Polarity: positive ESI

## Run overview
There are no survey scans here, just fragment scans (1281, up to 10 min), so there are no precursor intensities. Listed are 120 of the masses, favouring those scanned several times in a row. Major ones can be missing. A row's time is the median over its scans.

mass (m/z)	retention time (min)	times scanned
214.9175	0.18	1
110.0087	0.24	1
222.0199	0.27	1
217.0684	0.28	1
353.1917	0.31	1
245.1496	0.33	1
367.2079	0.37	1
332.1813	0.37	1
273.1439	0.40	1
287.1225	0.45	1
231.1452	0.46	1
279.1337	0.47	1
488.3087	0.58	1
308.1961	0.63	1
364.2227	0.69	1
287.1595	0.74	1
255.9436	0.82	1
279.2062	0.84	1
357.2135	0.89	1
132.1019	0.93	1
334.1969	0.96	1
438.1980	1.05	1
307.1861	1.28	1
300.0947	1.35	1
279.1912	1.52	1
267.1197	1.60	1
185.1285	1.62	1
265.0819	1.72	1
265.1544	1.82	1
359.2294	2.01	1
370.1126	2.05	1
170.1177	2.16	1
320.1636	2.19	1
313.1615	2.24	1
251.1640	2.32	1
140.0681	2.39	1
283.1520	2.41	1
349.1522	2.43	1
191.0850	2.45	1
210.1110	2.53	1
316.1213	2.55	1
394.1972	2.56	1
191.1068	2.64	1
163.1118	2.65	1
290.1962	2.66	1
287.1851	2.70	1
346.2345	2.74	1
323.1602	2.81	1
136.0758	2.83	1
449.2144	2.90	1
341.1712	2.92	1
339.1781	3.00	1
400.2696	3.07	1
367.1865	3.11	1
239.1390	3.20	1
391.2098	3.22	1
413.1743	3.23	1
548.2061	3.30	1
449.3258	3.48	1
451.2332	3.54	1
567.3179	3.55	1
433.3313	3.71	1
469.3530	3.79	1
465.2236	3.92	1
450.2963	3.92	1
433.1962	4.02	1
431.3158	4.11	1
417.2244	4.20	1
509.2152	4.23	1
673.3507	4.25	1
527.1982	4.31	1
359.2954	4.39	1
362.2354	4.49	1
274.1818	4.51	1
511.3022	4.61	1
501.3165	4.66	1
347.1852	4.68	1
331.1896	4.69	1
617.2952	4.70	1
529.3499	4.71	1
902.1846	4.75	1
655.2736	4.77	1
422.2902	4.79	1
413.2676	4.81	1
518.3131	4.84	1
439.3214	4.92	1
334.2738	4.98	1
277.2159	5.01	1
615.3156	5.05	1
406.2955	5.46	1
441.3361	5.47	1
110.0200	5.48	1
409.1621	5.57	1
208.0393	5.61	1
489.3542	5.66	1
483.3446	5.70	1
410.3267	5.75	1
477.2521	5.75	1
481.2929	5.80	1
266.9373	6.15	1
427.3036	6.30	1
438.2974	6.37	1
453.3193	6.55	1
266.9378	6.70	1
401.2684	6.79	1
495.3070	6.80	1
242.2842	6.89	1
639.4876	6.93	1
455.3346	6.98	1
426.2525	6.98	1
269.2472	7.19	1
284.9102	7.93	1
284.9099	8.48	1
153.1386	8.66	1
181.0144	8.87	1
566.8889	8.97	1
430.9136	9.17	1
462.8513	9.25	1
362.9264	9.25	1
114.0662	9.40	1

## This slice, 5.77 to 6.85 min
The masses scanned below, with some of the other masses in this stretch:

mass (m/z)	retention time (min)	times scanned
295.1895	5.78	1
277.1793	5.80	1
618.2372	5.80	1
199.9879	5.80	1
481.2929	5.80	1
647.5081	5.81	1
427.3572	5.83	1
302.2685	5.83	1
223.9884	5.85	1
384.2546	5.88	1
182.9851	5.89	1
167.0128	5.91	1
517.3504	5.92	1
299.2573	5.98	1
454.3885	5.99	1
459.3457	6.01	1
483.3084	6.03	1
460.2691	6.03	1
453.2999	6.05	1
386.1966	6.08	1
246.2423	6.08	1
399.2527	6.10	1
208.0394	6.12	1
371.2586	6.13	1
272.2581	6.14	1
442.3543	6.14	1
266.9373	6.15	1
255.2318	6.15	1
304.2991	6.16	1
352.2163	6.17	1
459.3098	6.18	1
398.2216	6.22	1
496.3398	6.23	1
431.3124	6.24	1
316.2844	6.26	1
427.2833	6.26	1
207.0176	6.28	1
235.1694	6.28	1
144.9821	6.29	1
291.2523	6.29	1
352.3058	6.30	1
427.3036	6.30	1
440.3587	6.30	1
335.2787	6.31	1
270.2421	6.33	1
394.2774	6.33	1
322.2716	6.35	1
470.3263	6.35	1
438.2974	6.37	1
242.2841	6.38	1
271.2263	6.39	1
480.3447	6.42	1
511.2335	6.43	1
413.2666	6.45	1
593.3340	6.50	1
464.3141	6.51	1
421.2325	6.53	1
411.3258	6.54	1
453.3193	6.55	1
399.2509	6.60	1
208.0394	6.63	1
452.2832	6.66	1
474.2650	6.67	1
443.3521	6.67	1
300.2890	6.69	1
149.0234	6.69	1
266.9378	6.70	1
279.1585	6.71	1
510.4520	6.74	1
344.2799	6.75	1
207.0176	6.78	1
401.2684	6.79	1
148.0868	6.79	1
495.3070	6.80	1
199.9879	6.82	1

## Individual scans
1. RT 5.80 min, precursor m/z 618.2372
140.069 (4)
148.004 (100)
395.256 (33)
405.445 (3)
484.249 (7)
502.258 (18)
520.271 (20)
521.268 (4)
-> Tentatively 3-Sulfocholyltaurine, CC(CCC(=O)NCCS(=O)(=O)O)C1CCC2C3C(O)CC4CC(OS(=O)(=O)O)CCC4(C)C3CC(O)C12C or a related isomer (C26H45NO10S2, [M+Na]+). (p = 0.52). Likely class: Steroids and steroid derivatives.
Fragment ions:
148.004 C2H7NNaO3S+
520.271 C26H43NNaO6S+
Ranked candidates for C26H45NO10S2 [M+Na]+:
3-Sulfocholyltaurine, CC(CCC(=O)NCCS(=O)(=O)O)C1CCC2C3C(O)CC4CC(OS(=O)(=O)O)CCC4(C)C3CC(O)C12C, p=0.14
CC(CCC(=O)NCCS(=O)(=O)O)C1CCC2C3C(OS(=O)(=O)O)CC4CC(O)CCC4(C)C3CC(O)C12C, p=0.09
CC(CCC(=O)NCCS(=O)(=O)O)C1CCC2C3C(OS(=O)(=O)O)C(O)C4CC(O)CCC4(C)C3CCC12C, p=0.07
none of these, p=0.70

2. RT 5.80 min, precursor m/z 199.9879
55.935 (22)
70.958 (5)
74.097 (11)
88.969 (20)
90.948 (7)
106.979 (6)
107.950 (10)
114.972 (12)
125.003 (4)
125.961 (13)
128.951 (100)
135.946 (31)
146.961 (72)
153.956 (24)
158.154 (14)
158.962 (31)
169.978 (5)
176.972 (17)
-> Likely inorganic or metal-containing ion. (p = 0.80)

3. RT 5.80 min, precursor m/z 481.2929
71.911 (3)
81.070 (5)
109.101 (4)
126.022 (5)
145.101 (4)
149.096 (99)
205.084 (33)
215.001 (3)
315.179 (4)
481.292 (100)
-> Tentative composition C28H42NaO5+. Another ion of the same compound would help confirm this. (p = 0.60).
Fragment ions:
81.070 C6H9+
145.101 C11H13+
149.096 C10H13O+
205.084 C10H14NaO3+
481.292 C28H42NaO5+ precursor

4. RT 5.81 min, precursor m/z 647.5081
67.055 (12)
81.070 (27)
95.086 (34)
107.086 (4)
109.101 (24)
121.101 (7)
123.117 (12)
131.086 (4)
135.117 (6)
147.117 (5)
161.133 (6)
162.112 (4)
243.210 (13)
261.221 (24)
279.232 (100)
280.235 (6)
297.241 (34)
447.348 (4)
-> Small ions: 161.133 C12H17+, 147.117 C11H15+, 135.117 C10H15+, 123.117 C9H15+, 121.101 C9H13+, 109.101 C8H13+, 95.086 C7H11+, 81.070 C6H9+, 67.055 C5H7+. No confident formula. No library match.

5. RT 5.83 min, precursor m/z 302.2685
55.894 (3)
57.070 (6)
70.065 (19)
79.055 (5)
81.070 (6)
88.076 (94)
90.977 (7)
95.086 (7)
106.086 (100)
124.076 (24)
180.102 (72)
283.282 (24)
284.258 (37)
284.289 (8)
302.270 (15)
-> Tentative composition C17H36NO3+. (p = 0.73).
Fragment ions:
57.070 C4H9+
70.065 C4H8N+
79.055 C6H7+
81.070 C6H9+
88.076 C4H10NO+
95.086 C7H11+
106.086 C4H12NO2+
124.076 C7H10NO+
284.258 C17H34NO2+
302.270 C17H36NO3+ precursor

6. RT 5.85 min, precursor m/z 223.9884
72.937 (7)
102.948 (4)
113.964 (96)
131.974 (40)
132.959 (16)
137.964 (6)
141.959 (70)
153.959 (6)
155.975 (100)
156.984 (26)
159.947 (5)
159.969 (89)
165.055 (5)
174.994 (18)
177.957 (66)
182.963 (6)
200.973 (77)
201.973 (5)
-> Likely inorganic or metal-containing ion. (p = 0.80)

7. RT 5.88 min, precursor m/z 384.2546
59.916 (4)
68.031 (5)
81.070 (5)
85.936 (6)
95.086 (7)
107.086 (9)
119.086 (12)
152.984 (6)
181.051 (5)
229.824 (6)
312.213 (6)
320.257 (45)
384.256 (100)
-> Likely formula C19H39NO3S ([M+Na]+, ion C19H39NNaO3S+). Another ion of the same compound would help confirm this. (p = 0.84).
Fragment ions:
81.070 C6H9+
95.086 C7H11+
107.086 C8H11+
119.086 C9H11+
320.257 C18H35NNaO2+
384.256 C19H39NNaO3S+ precursor

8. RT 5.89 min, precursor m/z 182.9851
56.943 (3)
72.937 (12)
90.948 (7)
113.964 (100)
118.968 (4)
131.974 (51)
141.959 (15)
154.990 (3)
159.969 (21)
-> Likely inorganic or metal-containing ion. (p = 0.80)

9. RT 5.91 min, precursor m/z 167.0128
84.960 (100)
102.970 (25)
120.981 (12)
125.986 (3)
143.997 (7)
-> Likely inorganic or metal-containing ion. (p = 0.80)

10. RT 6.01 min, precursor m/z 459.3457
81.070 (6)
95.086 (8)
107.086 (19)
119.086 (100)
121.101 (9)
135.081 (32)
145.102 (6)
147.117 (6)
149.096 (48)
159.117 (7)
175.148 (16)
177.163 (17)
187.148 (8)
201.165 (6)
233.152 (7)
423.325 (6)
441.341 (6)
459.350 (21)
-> [M+Na]+ of C27H48O4; probably 5beta-cholestane-3alpha,7alpha,12alpha,26-tetrol, CC(CO)CCCC(C)C1CCC2C3C(O)CC4CC(O)CCC4(C)C3CC(O)C12C or a near isomer. (p = 0.79). Likely class: Steroids and steroid derivatives. Another ion of the same compound would help confirm this.
Fragment ions:
81.070 C6H9+
95.086 C7H11+
107.086 C8H11+
119.086 C9H11+
121.101 C9H13+
135.081 C9H11O+
145.102 C11H13+
147.117 C11H15+
149.096 C10H13O+
159.117 C12H15+
175.148 C13H19+
177.163 C13H21+
187.148 C14H19+
233.152 C13H22NaO2+

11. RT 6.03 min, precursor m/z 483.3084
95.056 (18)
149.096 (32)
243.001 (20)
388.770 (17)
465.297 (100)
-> Best formula C23H47O8P as [M+H]+; not identified further.
Fragment ions:
149.096 C10H13O+
465.297 C23H46O7P+

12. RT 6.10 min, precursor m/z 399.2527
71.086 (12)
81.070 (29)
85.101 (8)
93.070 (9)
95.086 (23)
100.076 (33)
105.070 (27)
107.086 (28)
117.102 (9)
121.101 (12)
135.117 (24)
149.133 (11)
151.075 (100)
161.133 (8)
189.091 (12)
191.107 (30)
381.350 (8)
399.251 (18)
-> Ion formula C25H35O4+; adduct and structure open. (p = 0.92).
Fragment ions:
71.086 C5H11+
81.070 C6H9+
85.101 C6H13+
93.070 C7H9+
95.086 C7H11+
105.070 C8H9+
107.086 C8H11+
121.101 C9H13+
135.117 C10H15+
149.133 C11H17+
151.075 C9H11O2+
161.133 C12H17+
189.091 C12H13O2+
191.107 C12H15O2+
399.251 C25H35O4+ precursor

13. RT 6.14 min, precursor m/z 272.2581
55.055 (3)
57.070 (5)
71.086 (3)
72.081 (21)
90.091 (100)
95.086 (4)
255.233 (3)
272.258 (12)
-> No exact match. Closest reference: Lauric isopropanolamide, CCCCCCCCCCCC(=O)NCC(C)O ([M+H]+ 258.2428), shifted by +14.0157 (+CH2). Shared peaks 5, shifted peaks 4. Likely C16H33NO2, observed as [M+H]+. Suggests one more CH2 (methylated form or homolog).
Fragment ions:
57.070 C4H9+
71.086 C5H11+
72.081 C4H10N+
90.091 C4H12NO+
95.086 C7H11+
255.233 C16H31O2+
272.258 C16H34NO2+ precursor

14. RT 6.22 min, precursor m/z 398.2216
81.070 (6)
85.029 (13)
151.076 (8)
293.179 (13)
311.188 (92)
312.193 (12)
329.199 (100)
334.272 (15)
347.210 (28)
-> Small ions: 151.076 C9H11O2+, 85.029 C4H5O2+, 81.070 C6H9+. No confident formula. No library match.

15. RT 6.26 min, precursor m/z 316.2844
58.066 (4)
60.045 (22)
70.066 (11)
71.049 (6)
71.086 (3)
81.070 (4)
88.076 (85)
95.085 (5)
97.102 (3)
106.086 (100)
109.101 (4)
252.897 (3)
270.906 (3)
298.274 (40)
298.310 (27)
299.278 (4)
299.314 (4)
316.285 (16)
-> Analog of Thr-C14:0 (CCCCCCCCCCCCCC(=O)NC(C(=O)O)C(C)O); mass difference -13.9793, +H2 -O. 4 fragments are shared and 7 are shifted. Formula C18H37NO3, [M+H]+. Treat the relationship as a lead only.
Fragment ions:
70.066 C4H8N+
81.070 C6H9+
88.076 C4H10NO+
95.085 C7H11+
97.102 C7H13+
106.086 C4H12NO2+
109.101 C8H13+
298.274 C18H36NO2+
316.285 C18H38NO3+ precursor

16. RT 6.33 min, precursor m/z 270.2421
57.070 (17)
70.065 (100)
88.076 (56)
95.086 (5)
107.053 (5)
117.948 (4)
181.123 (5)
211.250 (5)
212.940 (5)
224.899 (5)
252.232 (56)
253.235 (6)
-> Ion formula C16H32NO2+; adduct and structure open. (p = 1.00).
Fragment ions:
57.070 C4H9+
70.065 C4H8N+
88.076 C4H10NO+
95.086 C7H11+
252.232 C16H30NO+
Ranked candidates for C16H31NO2 [M+H]+:
N-(4-oxobutyl)dodecanamide, CCCCCCCCCCCC(=O)NCCCC=O, p=0.12
none of these, p=0.88

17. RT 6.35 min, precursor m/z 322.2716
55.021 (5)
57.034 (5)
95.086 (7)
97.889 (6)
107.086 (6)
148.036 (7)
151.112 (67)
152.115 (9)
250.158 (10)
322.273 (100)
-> Ion formula C18H37NNaO2+; adduct and structure open. Another ion of the same compound would help confirm this. (p = 0.93).
Fragment ions:
57.034 C3H5O+
95.086 C7H11+
107.086 C8H11+
151.112 C10H15O+
322.273 C18H37NNaO2+ precursor

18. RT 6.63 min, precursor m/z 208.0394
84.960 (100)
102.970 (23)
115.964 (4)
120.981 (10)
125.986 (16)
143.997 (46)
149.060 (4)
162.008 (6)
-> Likely calcium adduct ion: CaC7H10N3O2+. (p = 0.80)

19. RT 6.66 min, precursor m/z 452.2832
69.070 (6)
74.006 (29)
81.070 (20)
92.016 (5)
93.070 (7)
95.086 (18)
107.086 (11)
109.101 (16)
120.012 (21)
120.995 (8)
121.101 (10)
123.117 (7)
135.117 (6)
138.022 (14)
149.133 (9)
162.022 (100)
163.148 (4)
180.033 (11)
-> Tentatively CC(=O)NC(CS(=O)CC=C(C)CCC=C(C)CCC=C(C)CCC=C(C)C)C(=O)O (C25H41NO4S, [M+H]+). (p = 0.53).
Fragment ions:
69.070 C5H9+
74.006 C2H4NS+
81.070 C6H9+
92.016 C2H6NOS+
93.070 C7H9+
95.086 C7H11+
107.086 C8H11+
109.101 C8H13+
120.012 C3H6NO2S+
120.995 C3H5O3S+
121.101 C9H13+
123.117 C9H15+
135.117 C10H15+
138.022 C3H8NO3S+
149.133 C11H17+
162.022 C5H8NO3S+
180.033 C5H10NO4S+
Ranked candidates for C25H41NO4S [M+H]+:
CC(=O)NC(CS(=O)CC=C(C)CCC=C(C)CCC=C(C)CCC=C(C)C)C(=O)O, p=0.53
none of these, p=0.47

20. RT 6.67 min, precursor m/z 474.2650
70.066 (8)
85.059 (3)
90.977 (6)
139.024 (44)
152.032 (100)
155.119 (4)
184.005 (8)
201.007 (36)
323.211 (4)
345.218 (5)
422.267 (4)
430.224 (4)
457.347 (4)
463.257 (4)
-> Elutes with scan 19, and the two masses fit one molecule, C25H41NO4S, as [M+H]+ there and [M+Na]+ here. So this ion is probably C25H41NNaO4S+.
Fragment ions:
70.066 C4H8N+
152.032 C5H7NNaO3+
184.005 C5H7NNaO3S+
Ranked candidates for C25H41NO4S [M+Na]+:
CC(=O)NC(CS(=O)CC=C(C)CCC=C(C)CCC=C(C)CCC=C(C)C)C(=O)O, p=0.48
none of these, p=0.52

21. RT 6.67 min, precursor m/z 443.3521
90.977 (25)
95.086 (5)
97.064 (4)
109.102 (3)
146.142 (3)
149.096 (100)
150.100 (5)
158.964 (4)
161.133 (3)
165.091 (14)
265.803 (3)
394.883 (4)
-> Tentative composition C29H47O3+. (p = 0.77).
Fragment ions:
95.086 C7H11+
149.096 C10H13O+
165.091 C10H13O2+

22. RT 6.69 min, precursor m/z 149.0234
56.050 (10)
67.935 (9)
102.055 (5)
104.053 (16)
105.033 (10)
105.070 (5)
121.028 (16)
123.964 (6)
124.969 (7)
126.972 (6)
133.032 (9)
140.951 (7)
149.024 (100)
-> Ion formula C8H5O3+; adduct and structure open. A better scan would help confirm this.

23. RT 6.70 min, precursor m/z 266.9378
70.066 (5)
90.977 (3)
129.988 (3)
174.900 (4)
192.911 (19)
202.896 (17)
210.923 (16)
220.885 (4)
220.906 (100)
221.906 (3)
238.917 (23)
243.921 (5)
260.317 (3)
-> Likely inorganic or metal-containing ion. (p = 0.80)

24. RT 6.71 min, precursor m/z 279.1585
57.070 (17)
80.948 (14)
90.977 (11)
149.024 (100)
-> Small ions: 57.070 C4H9+. Formula candidates: C16H23O4+, score 0.50. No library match.

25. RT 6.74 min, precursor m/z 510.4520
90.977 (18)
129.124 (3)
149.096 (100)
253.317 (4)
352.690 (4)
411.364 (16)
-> Formula candidates: C31H60NO4+, score 0.64. If right, neutral C31H59NO4, [M+H]+. If C31H60NO4+: assigned product ions: 411.364 C29H47O+, 149.096 C10H13O+. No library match.

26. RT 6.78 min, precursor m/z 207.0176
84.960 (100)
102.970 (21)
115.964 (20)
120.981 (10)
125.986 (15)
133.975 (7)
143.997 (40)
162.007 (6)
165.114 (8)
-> Likely inorganic or metal-containing ion. (p = 0.80)

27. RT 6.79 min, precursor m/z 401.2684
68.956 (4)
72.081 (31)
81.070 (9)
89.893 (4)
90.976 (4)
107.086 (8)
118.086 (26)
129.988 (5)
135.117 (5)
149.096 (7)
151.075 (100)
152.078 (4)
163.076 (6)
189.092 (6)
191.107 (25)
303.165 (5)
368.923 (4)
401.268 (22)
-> Likely formula C25H36O4 ([M+H]+, ion C25H37O4+). A better scan would help confirm this. (p = 0.88).
Fragment ions:
81.070 C6H9+
107.086 C8H11+
135.117 C10H15+
149.096 C10H13O+
151.075 C9H11O2+
191.107 C12H15O2+
401.268 C25H37O4+ precursor
Ranked candidates for C25H36O4 [M+H]+:
11'-carboxy-gamma-tocotrienol, CC(=CCCC1(C)CCc2cc(O)c(C)c(C)c2O1)CCC=C(C)CCC(=O)O, p=0.45
none of these, p=0.55

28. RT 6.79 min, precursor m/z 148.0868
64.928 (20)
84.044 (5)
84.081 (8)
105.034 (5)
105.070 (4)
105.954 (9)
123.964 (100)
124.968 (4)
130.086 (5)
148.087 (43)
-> Tentative composition C8H10N3+. A better scan would help confirm this. Much of the strong signal is not assigned to this ion.

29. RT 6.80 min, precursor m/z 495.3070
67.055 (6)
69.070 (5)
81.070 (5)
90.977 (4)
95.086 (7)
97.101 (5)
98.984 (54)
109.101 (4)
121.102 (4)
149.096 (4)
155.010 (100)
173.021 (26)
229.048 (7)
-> Likely formula C24H47O8P ([M+H]+, ion C24H48O8P+). (p = 0.99).
Fragment ions:
67.055 C5H7+
69.070 C5H9+
81.070 C6H9+
95.086 C7H11+
97.101 C7H13+
98.984 H4O4P+
109.101 C8H13+
149.096 C10H13O+
155.010 C3H8O5P+
173.021 C3H10O6P+
229.048 C6H14O7P+

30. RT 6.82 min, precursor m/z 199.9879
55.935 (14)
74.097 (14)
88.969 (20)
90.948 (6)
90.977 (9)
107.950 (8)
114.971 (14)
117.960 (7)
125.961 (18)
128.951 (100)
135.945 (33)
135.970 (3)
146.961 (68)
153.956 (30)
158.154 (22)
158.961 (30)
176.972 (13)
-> Likely inorganic or metal-containing ion. (p = 0.80)

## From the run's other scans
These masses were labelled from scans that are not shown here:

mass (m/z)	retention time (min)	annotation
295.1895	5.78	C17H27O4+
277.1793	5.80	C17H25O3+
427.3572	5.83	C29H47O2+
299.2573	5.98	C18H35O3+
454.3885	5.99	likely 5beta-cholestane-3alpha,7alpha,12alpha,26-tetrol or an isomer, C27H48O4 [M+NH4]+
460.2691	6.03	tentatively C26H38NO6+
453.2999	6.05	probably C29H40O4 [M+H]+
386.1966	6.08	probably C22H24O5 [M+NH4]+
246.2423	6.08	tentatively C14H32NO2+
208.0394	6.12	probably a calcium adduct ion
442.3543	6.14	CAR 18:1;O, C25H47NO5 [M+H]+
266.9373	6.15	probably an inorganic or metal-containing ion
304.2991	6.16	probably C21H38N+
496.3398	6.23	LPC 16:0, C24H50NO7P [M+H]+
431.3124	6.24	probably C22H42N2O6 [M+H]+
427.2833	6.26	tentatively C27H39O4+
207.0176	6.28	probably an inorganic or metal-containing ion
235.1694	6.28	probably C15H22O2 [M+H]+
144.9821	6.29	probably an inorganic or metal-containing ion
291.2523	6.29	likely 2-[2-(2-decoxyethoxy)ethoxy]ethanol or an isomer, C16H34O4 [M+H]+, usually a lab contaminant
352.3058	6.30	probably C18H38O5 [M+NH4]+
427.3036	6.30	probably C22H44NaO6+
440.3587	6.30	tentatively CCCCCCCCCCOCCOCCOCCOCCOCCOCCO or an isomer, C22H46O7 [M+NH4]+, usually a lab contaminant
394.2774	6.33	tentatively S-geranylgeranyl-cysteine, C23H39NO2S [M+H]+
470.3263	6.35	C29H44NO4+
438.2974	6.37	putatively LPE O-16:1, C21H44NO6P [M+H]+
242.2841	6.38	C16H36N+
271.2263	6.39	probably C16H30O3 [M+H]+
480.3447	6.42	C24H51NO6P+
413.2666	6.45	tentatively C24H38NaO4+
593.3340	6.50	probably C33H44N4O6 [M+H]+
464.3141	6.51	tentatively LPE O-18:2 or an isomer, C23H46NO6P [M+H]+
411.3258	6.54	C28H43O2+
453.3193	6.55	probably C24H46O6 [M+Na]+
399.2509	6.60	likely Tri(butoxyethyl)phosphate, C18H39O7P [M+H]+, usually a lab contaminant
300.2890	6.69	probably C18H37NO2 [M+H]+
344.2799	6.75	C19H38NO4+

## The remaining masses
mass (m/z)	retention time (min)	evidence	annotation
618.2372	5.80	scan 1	tentatively 3-Sulfocholyltaurine or an isomer, C26H45NO10S2 [M+Na]+
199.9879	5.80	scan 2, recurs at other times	probably an inorganic or metal-containing ion (perhaps background, or a peak's tail)
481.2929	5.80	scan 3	tentatively C28H42NaO5+
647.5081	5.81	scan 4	no label
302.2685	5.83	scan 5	tentatively C17H36NO3+
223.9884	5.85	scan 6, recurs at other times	probably an inorganic or metal-containing ion (perhaps background, or a peak's tail)
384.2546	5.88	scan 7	probably C19H39NO3S [M+Na]+
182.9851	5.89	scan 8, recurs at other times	probably an inorganic or metal-containing ion (perhaps background, or a peak's tail)
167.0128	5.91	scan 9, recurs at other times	probably an inorganic or metal-containing ion (perhaps background, or a peak's tail)
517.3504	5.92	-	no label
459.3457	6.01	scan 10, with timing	probably [M+Na]+ of the molecule that gives 454.3885 (C27H48O4)
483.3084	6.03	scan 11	probably C23H47O8P [M+H]+
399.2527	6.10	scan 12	C25H35O4+
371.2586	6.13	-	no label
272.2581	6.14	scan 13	probably C16H33NO2 [M+H]+
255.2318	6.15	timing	probably [M+H-NH3]+ of the molecule that gives 272.2581 (C16H33NO2)
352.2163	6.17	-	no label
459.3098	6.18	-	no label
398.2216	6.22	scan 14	no label
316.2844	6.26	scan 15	probably C18H37NO3 [M+H]+
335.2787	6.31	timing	probably [M+H]+ of the molecule that gives 352.3058 (C18H38O5)
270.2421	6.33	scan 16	C16H32NO2+
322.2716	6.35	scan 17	probably C18H37NNaO2+
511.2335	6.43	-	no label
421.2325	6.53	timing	probably [M+Na]+ of the molecule that gives 399.2509 (likely Tri(butoxyethyl)phosphate), usually a lab contaminant
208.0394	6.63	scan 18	probably a calcium adduct ion
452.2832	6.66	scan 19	tentatively CC(=O)NC(CS(=O)CC=C(C)CCC=C(C)CCC=C(C)CCC=C(C)C)C(=O)O, C25H41NO4S [M+H]+
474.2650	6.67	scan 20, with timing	probably [M+Na]+ of the molecule that gives 452.2832 (C25H41NO4S)
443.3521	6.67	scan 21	tentatively C29H47O3+
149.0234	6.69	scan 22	probably C8H5O3+
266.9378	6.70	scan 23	probably an inorganic or metal-containing ion
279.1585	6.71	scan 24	no label
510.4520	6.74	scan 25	no label
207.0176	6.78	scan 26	probably an inorganic or metal-containing ion
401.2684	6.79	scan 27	probably C25H36O4 [M+H]+
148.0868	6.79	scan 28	tentatively C8H10N3+ (the spectrum may be mixed)
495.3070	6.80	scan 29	probably C24H47O8P [M+H]+
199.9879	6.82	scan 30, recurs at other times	probably an inorganic or metal-containing ion (perhaps background, or a peak's tail)

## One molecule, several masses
- At 5.99 min, 2 masses probably come from one molecule, likely 5beta-cholestane-3alpha,7alpha,12alpha,26-tetrol or an isomer (C27H48O4): 454.3885 [M+NH4]+ and 459.3457 [M+Na]+.
- At 6.14 min, 2 masses probably come from one molecule, C16H33NO2: 272.2581 [M+H]+ and 255.2318 [M+H-NH3]+.
- At 6.30 min, 2 masses probably come from one molecule, C18H38O5: 352.3058 [M+NH4]+ and 335.2787 [M+H]+.
- At 6.60 min, 2 masses probably come from one molecule, likely Tri(butoxyethyl)phosphate (C18H39O7P), usually a lab contaminant: 399.2509 [M+H]+ and 421.2325 [M+Na]+.
- At 6.66 min, 2 masses probably come from one molecule, tentatively CC(=O)NC(CS(=O)CC=C(C)CCC=C(C)CCC=C(C)CCC=C(C)C)C(=O)O (C25H41NO4S): 452.2832 [M+H]+ and 474.2650 [M+Na]+.